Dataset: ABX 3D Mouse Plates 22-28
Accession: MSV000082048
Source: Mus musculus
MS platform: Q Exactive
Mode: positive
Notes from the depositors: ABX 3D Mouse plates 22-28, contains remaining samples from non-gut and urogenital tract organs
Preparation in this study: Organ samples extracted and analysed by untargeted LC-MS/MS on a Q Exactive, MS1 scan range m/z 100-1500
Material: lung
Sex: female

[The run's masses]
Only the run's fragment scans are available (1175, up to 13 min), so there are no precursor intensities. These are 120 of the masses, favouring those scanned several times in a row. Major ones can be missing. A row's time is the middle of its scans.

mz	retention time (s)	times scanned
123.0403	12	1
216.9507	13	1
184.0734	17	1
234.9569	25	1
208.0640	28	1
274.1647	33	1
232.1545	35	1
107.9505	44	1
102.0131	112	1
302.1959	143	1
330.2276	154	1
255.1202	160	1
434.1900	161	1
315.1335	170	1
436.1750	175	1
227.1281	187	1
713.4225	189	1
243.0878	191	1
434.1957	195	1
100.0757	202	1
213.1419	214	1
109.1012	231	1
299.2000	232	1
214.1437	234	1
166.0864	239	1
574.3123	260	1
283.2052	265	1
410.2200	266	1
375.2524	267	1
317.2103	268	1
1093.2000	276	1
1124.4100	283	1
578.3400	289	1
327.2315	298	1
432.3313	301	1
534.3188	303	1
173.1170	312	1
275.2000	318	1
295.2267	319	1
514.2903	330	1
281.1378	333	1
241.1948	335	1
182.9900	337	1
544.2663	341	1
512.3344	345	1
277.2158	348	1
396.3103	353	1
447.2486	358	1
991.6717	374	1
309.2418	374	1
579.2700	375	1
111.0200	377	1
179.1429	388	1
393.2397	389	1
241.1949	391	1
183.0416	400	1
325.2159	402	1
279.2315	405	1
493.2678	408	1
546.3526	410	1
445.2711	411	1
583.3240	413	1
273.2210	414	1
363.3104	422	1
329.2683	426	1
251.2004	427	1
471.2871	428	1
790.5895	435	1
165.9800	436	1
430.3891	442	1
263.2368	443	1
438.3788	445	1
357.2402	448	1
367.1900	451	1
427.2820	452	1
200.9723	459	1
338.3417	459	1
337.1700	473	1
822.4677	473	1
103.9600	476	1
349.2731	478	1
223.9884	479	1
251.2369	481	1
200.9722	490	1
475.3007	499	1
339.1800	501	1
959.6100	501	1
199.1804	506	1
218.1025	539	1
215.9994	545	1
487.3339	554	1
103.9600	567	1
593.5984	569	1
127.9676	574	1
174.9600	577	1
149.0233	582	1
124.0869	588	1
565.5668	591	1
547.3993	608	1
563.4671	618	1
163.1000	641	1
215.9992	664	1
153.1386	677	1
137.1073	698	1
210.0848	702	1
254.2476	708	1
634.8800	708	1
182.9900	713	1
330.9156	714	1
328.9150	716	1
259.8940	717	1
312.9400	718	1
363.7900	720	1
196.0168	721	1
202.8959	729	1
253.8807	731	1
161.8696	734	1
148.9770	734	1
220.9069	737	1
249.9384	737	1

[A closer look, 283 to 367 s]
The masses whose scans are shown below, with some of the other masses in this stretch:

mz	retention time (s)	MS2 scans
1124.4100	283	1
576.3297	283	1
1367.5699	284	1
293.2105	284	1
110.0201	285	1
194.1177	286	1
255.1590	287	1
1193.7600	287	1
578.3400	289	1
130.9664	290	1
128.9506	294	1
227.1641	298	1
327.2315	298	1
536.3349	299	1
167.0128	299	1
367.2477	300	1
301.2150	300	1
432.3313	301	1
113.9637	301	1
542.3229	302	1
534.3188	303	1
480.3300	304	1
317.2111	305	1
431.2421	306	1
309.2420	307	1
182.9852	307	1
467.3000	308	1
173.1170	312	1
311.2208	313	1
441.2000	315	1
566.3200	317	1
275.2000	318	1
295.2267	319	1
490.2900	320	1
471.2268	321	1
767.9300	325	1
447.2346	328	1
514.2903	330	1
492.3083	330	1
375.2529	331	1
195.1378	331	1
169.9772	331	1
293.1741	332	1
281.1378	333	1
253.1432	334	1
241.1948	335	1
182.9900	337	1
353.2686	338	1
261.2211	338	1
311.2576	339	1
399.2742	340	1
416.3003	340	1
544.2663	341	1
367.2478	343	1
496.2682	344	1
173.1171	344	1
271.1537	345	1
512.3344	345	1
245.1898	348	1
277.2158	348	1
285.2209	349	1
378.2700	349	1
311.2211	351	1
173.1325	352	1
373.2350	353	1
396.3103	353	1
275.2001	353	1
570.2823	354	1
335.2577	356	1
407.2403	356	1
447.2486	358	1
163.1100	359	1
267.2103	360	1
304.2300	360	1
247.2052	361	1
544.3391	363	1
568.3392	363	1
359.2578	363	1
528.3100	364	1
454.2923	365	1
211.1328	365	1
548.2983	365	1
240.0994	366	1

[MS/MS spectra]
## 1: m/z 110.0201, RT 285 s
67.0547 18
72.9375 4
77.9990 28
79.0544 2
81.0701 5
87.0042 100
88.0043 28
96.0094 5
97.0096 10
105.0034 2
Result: Reads as inorganic or metal-containing ion. This scan alone may not settle the call.

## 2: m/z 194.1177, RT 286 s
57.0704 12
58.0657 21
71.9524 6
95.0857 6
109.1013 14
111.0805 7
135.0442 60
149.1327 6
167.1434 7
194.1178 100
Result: Ion C11H16NO2+, likely [M]+ of C11H16NO2; structure open.
Fragment ions:
  194.1178 C11H16NO2+ precursor
  135.0442 C8H7O2+ (loss of C3H9N)
  111.0805 C7H11O+ (loss of C4H5NO)
  109.1013 C8H13+ (loss of C3H3NO2)
  95.0857 C7H11+ (loss of C4H5NO2)
  58.0657 C3H8N+
  57.0704 C4H9+
Candidates for C11H16NO2 [M]+, with the chance of each:
  (4-carboxyphenyl)methyl-trimethylazanium, C[N+](C)(C)Cc1ccc(C(=O)O)cc1 0.46
  none of these 0.54

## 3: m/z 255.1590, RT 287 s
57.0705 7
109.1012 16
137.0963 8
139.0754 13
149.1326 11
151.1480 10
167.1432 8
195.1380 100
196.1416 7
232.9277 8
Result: Ion C14H23O4+, likely [M+H]+ of C14H22O4; structure open.
Fragment ions:
  195.1380 C12H19O2+ (loss of C2H4O2)
  167.1432 C11H19O+ (loss of C3H4O3)
  151.1480 C11H19+
  149.1326 C11H17+
  139.0754 C8H11O2+
  137.0963 C9H13O+
  109.1012 C8H13+
  57.0705 C4H9+

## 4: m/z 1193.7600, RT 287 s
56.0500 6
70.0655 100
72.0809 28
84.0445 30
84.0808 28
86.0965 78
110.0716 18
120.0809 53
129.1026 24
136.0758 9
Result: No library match. No confident formula. Fragments with one fitting formula: 136.0758 C8H10NO+, 129.1026 C6H13N2O+, 120.0809 C8H10N+, 110.0716 C5H8N3+, 86.0965 C5H12N+, 84.0808 C5H10N+, 84.0445 C4H6NO+, 72.0809 C4H10N+, 70.0655 C4H8N+, 56.0500 C3H6N+.

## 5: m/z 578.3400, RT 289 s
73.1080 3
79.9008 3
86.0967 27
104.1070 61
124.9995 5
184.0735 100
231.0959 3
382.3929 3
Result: Tentative composition C26H54NNaO9P+. This ion alone may not settle the call.
Fragment ions:
  104.1070 C5H14NO+
  86.0967 C5H12N+

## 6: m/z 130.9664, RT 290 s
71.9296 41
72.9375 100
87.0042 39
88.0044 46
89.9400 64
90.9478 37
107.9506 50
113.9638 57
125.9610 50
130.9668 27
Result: Likely iron adduct ion: FeC2H5NO2+.

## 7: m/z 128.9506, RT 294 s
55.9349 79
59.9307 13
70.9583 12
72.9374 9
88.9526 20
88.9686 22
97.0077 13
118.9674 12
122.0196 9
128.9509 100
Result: Reads as inorganic or metal-containing ion.

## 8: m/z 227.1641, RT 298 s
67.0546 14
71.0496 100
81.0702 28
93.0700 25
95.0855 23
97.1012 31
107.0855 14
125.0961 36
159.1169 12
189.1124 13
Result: Ion C13H23O3+, likely [M+H]+ of C13H22O3; structure open.
Fragment ions:
  159.1169 C12H15+
  125.0961 C8H13O+
  107.0855 C8H11+
  97.1012 C7H13+
  95.0855 C7H11+
  93.0700 C7H9+
  81.0702 C6H9+
  71.0496 C4H7O+
  67.0546 C5H7+

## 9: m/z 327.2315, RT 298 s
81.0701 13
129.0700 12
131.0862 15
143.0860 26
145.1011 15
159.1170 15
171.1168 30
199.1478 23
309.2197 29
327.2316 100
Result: Composition C22H31O2+; not identified further.
Fragment ions:
  327.2316 C22H31O2+ precursor
  199.1478 C15H19+
  171.1168 C13H15+
  159.1170 C12H15+
  145.1011 C11H13+
  143.0860 C11H11+
  131.0862 C10H11+
  129.0700 C10H9+
  81.0701 C6H9+

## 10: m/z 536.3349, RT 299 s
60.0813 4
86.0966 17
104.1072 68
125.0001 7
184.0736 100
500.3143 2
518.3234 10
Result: Tentatively the lipid LPC 18:2;O (C26H50NO8P, [M+H]+).
Fragment ions:
  518.3234 C26H49NO7P+ (loss of H2O)
  184.0736 C5H15NO4P+
  125.0001 C2H6O4P+
  104.1072 C5H14NO+
  86.0966 C5H12N+
  60.0813 C3H10N+

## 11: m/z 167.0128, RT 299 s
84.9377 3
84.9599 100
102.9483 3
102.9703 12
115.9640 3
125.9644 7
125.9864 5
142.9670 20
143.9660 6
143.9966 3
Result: Reads as inorganic or metal-containing ion.

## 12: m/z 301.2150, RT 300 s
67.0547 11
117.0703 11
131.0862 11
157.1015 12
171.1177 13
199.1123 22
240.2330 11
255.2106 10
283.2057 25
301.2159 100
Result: Tentative composition C20H29O2+.
Fragment ions:
  301.2159 C20H29O2+ precursor
  283.2057 C20H27O+ (loss of H2O)
  255.2106 C19H27+ (loss of CH2O2)
  199.1123 C14H15O+
  171.1177 C13H15+
  157.1015 C12H13+
  131.0862 C10H11+
  117.0703 C9H9+
  67.0547 C5H7+

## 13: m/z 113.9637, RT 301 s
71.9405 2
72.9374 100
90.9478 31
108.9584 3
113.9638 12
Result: Reads as inorganic or metal-containing ion.

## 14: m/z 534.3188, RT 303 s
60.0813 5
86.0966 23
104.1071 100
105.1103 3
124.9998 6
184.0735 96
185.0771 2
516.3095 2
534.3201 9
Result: Likely the lipid PC 18:2 (C26H48NO8P, [M+H]+).
Fragment ions:
  534.3201 C26H49NO8P+ precursor
  184.0735 C5H15NO4P+
  124.9998 C2H6O4P+
  104.1071 C5H14NO+
  86.0966 C5H12N+
  60.0813 C3H10N+

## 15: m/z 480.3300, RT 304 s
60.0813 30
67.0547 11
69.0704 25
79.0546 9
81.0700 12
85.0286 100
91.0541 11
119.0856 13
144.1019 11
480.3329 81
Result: acylcarnitine; CAR 20:4;O2; C27H45NO6; [M+H]+.
Fragment ions:
  480.3329 C27H46NO6+ precursor
  144.1019 C7H14NO2+
  119.0856 C9H11+
  91.0541 C7H7+
  85.0286 C4H5O2+
  81.0700 C6H9+
  79.0546 C6H7+
  69.0704 C5H9+
  67.0547 C5H7+
  60.0813 C3H10N+

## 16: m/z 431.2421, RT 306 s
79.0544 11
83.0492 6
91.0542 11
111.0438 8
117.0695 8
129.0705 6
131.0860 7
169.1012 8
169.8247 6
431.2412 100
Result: Tentative composition C25H35O6+.
Fragment ions:
  431.2412 C25H35O6+ precursor
  169.1012 C13H13+
  131.0860 C10H11+
  129.0705 C10H9+
  117.0695 C9H9+
  111.0438 C6H7O2+
  91.0542 C7H7+
  83.0492 C5H7O+
  79.0544 C6H7+

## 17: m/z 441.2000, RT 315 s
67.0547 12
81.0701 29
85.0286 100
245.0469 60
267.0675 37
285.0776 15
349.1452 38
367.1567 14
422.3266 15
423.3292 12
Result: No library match. No confident formula. Fragments with one fitting formula: 85.0286 C4H5O2+, 81.0701 C6H9+, 67.0547 C5H7+.

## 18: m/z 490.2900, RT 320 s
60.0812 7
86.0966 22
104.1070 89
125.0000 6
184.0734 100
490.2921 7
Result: Ion C24H45NO7P+, likely [M+H]+ of C24H44NO7P; structure open. Class: Glycerophospholipids.
Fragment ions:
  490.2921 C24H45NO7P+ precursor
  184.0734 C5H15NO4P+
  125.0000 C2H6O4P+
  104.1070 C5H14NO+
  86.0966 C5H12N+
  60.0812 C3H10N+

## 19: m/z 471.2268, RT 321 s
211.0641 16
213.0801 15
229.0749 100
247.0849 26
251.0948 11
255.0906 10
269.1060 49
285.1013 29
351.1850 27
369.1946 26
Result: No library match. Ranked ion formulas (unconfirmed): C21H35N4O6S+ 0.33.

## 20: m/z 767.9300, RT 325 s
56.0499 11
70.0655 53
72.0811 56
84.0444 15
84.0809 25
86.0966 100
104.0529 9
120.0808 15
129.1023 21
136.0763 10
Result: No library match. No confident formula. Fragments with one fitting formula: 136.0763 C8H10NO+, 129.1023 C6H13N2O+, 120.0808 C8H10N+, 86.0966 C5H12N+, 84.0809 C5H10N+, 84.0444 C4H6NO+, 72.0811 C4H10N+, 70.0655 C4H8N+, 56.0499 C3H6N+.

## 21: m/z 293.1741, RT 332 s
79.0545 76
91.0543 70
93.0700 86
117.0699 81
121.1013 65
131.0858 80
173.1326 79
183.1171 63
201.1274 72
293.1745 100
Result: Level 3: related to the [M+H]+ ion of 3-methylidene-4-[(E)-3-methyl-4-(4-methyl-5-oxooxolan-2-yl)but-2-enyl]oxolan-2-one, C=C1C(=O)OCC1CC=C(C)CC1CC(C)C(=O)O1, with +C2H4 (+28.0313 Da). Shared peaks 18, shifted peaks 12. Ion C17H25O4+, neutral C17H24O4. The link is tentative.
Fragment ions:
  293.1745 C17H25O4+ precursor
  201.1274 C14H17O+ (loss of C3H8O3)
  183.1171 C14H15+
  173.1326 C13H17+
  131.0858 C10H11+
  121.1013 C9H13+
  117.0699 C9H9+
  93.0700 C7H9+
  91.0543 C7H7+
  79.0545 C6H7+

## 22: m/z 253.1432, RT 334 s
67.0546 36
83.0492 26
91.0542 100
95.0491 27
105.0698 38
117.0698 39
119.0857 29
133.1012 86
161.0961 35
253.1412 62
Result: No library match. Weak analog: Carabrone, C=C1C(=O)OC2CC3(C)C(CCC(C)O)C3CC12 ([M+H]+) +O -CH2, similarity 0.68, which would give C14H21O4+. Ranked ion formulas (unconfirmed): C14H21O4+ 0.84. If C14H21O4+: peaks explained: 161.0961 C11H13O+, 133.1012 C10H13+, 119.0857 C9H11+, 117.0698 C9H9+, 105.0698 C8H9+, 95.0491 C6H7O+, 91.0542 C7H7+, 83.0492 C5H7O+, 67.0546 C5H7+.

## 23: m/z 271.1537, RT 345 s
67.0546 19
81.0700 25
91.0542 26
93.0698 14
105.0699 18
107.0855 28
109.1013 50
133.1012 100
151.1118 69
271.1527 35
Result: Composition C14H23O5+; not identified further.
Fragment ions:
  271.1527 C14H23O5+ precursor
  151.1118 C10H15O+
  133.1012 C10H13+
  109.1013 C8H13+
  107.0855 C8H11+
  105.0699 C8H9+
  93.0698 C7H9+
  91.0542 C7H7+
  81.0700 C6H9+
  67.0546 C5H7+

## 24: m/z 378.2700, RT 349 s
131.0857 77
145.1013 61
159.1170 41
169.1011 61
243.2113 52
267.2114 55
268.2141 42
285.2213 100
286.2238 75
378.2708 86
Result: Tentative composition C23H37O4+. What was isolated is the M+1 isotope of that ion.

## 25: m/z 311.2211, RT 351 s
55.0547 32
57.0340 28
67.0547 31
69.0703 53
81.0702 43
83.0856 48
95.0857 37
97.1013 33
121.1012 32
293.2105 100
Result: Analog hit: 8-hydroxy-8-(3-octyloxiran-2-yl)octanoic acid | CCCCCCCCC1OC1C(O)CCCCCCC(=O)O | [M+H-H2O]+ | delta +13.9793 | +O -H2. (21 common, 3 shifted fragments) That gives C18H31O4+. Most simply CH2 oxidized to a carbonyl, position undetermined. The scaffold is a hypothesis.
Fragment ions:
  293.2105 C18H29O3+ (loss of H2O)
  121.1012 C9H13+
  97.1013 C7H13+
  95.0857 C7H11+
  83.0856 C6H11+
  81.0702 C6H9+
  69.0703 C5H9+
  67.0547 C5H7+
  55.0547 C4H7+

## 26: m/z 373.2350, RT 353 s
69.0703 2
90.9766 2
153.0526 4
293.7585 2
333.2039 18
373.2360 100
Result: Composition C21H34NaO4+; not identified further.
Fragment ions:
  373.2360 C21H34NaO4+ precursor
  333.2039 C18H30NaO4+ (loss of C3H4)
  153.0526 C6H10NaO3+
  69.0703 C5H9+

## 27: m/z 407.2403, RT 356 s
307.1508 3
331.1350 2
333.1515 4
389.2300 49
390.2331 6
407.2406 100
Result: Ion C21H36NaO6+, likely [M+Na]+ of C21H36O6; structure open.
Fragment ions:
  407.2406 C21H36NaO6+ precursor
  389.2300 C21H34NaO5+ (loss of H2O)
  307.1508 C15H24NaO5+

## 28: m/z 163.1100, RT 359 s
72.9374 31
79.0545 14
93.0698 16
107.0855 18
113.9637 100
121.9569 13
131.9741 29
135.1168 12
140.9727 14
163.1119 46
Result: Tentative composition C11H15O+. Some main peaks are unassigned, so the spectrum may be mixed.

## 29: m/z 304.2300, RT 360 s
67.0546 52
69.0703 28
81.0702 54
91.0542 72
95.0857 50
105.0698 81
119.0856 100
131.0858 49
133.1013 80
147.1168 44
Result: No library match. Ranked ion formulas (unconfirmed): C16H34NO2S+ 0.40. Fragments with one fitting formula: 95.0857 C7H11+, 91.0542 C7H7+, 81.0702 C6H9+, 69.0703 C5H9+, 67.0546 C5H7+.

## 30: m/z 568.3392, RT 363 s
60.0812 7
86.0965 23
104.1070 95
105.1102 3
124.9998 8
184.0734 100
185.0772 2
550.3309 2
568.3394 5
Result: Lipid: LPC 22:6 (C30H50NO7P, [M+H]+).
Fragment ions:
  568.3394 C30H51NO7P+ precursor
  184.0734 C5H15NO4P+
  124.9998 C2H6O4P+
  104.1070 C5H14NO+
  86.0965 C5H12N+
  60.0812 C3H10N+

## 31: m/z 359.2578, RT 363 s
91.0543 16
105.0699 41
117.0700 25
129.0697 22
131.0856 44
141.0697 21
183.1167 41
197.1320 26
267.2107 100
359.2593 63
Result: Composition C23H35O3+; not identified further.
Fragment ions:
  359.2593 C23H35O3+ precursor
  267.2107 C20H27+ (loss of C3H8O3)
  197.1320 C15H17+
  183.1167 C14H15+
  141.0697 C11H9+
  131.0856 C10H11+
  129.0697 C10H9+
  117.0700 C9H9+
  105.0699 C8H9+
  91.0543 C7H7+

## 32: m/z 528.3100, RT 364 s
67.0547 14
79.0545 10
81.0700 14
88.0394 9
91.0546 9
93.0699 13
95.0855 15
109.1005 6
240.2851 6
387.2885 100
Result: Fragments are those of a lysophosphatidylethanolamine. Mass fits LPE 22:5, C27H46NO7P, as [M+H]+. The chain is known only by its carbons and double bonds.
Fragment ions:
  387.2885 C25H39O3+
  109.1005 C8H13+
  95.0855 C7H11+
  93.0699 C7H9+
  91.0546 C7H7+
  88.0394 C3H6NO2+
  81.0700 C6H9+
  79.0545 C6H7+
  67.0547 C5H7+

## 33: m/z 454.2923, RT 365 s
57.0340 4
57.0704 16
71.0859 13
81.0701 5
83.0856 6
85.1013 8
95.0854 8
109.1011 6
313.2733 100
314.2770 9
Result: lysophosphatidylethanolamine; LPE 16:0; C21H44NO7P; [M+H]+. Branching and the place of the chain on the backbone are not determined.
Fragment ions:
  313.2733 C19H37O3+
  109.1011 C8H13+
  95.0854 C7H11+
  85.1013 C6H13+
  83.0856 C6H11+
  81.0701 C6H9+
  71.0859 C5H11+
  57.0704 C4H9+
  57.0340 C3H5O+

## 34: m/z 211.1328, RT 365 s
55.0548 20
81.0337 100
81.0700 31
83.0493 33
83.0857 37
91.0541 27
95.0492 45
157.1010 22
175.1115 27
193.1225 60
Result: Composition C12H19O3+; not identified further.
Fragment ions:
  193.1225 C12H17O2+ (loss of H2O)
  175.1115 C12H15O+ (loss of 2 H2O)
  157.1010 C12H13+ (loss of 3 H2O)
  95.0492 C6H7O+
  91.0541 C7H7+
  83.0857 C6H11+
  83.0493 C5H7O+
  81.0700 C6H9+
  81.0337 C5H5O+
  55.0548 C4H7+
Candidates for C12H18O3 [M+H]+, with the chance of each:
  2-furan-octanoic acid, O=C(O)CCCCCCCc1ccco1 0.33
  none of these 0.67

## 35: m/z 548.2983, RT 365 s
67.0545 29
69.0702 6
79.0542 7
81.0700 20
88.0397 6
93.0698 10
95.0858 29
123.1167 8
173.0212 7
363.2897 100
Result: Composition C26H47NO9P+; not identified further. Class: Glycerophospholipids.
Fragment ions:
  363.2897 C23H39O3+
  173.0212 C3H10O6P+
  123.1167 C9H15+
  95.0858 C7H11+
  93.0698 C7H9+
  88.0397 C3H6NO2+
  81.0700 C6H9+
  79.0542 C6H7+
  69.0702 C5H9+
  67.0545 C5H7+

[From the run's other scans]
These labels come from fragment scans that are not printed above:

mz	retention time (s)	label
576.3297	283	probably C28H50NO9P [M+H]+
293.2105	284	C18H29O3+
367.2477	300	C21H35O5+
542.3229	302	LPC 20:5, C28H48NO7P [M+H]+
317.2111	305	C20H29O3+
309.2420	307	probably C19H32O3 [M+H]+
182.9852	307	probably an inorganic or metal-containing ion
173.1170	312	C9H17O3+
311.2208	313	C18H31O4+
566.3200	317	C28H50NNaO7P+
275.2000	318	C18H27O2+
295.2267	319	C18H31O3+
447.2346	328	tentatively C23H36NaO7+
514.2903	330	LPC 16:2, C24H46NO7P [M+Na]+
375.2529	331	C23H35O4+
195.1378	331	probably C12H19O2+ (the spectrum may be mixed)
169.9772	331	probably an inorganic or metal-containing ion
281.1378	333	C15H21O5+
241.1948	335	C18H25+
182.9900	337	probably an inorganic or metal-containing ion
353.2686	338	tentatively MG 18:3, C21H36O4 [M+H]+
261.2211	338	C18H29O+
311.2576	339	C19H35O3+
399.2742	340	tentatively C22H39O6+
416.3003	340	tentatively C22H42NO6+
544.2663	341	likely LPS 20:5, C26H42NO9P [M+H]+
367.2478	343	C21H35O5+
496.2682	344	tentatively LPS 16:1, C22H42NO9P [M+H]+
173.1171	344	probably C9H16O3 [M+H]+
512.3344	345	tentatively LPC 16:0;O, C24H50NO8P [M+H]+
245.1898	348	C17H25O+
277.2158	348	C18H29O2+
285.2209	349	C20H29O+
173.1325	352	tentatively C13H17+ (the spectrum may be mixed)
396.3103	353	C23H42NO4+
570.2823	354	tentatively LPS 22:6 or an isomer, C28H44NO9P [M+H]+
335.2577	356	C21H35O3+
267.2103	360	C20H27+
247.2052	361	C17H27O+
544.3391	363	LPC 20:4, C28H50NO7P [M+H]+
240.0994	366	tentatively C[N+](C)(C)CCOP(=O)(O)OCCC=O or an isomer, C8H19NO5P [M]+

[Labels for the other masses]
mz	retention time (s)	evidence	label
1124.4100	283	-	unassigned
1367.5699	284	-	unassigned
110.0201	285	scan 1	probably an inorganic or metal-containing ion
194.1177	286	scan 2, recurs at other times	probably C11H16NO2 [M]+ (perhaps background, or a peak's tail)
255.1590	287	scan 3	probably C14H22O4 [M+H]+
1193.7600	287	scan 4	unassigned
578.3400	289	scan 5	tentatively C26H54NNaO9P+
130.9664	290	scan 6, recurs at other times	probably an iron adduct ion (perhaps background, or a peak's tail)
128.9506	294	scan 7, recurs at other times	probably an inorganic or metal-containing ion (perhaps background, or a peak's tail)
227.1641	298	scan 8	probably C13H22O3 [M+H]+
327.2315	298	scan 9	C22H31O2+
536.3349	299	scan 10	tentatively LPC 18:2;O, C26H50NO8P [M+H]+
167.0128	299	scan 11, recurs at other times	probably an inorganic or metal-containing ion (perhaps background, or a peak's tail)
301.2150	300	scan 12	tentatively C20H29O2+
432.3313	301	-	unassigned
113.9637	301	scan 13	probably an inorganic or metal-containing ion
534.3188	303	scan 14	likely PC 18:2, C26H48NO8P [M+H]+
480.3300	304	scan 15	CAR 20:4;O2, C27H45NO6 [M+H]+
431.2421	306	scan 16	tentatively C25H35O6+
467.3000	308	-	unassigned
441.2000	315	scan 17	unassigned
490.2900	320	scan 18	probably C24H44NO7P [M+H]+
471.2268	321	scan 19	unassigned
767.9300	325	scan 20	unassigned
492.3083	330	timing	probably [M+H]+ of the molecule that gives 514.2903 (LPC 16:2)
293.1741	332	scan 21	probably C17H24O4 [M+H]+
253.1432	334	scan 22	unassigned
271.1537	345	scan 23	C14H23O5+
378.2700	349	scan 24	perhaps an isotope peak of C23H37O4+
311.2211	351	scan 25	C18H31O4+
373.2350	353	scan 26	C21H34NaO4+
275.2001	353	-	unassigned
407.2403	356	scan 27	probably C21H36O6 [M+Na]+
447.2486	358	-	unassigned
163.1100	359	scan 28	tentatively C11H15O+ (the spectrum may be mixed)
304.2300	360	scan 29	unassigned
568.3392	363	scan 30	LPC 22:6, C30H50NO7P [M+H]+
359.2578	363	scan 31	C23H35O3+
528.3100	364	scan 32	LPE 22:5, C27H46NO7P [M+H]+
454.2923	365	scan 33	LPE 16:0, C21H44NO7P [M+H]+
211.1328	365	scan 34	C12H19O3+
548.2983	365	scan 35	C26H47NO9P+

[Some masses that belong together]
- At 330 s, 2 masses probably come from one molecule, LPC 16:2 (C24H46NO7P): 514.2903 [M+Na]+ and 492.3083 [M+H]+.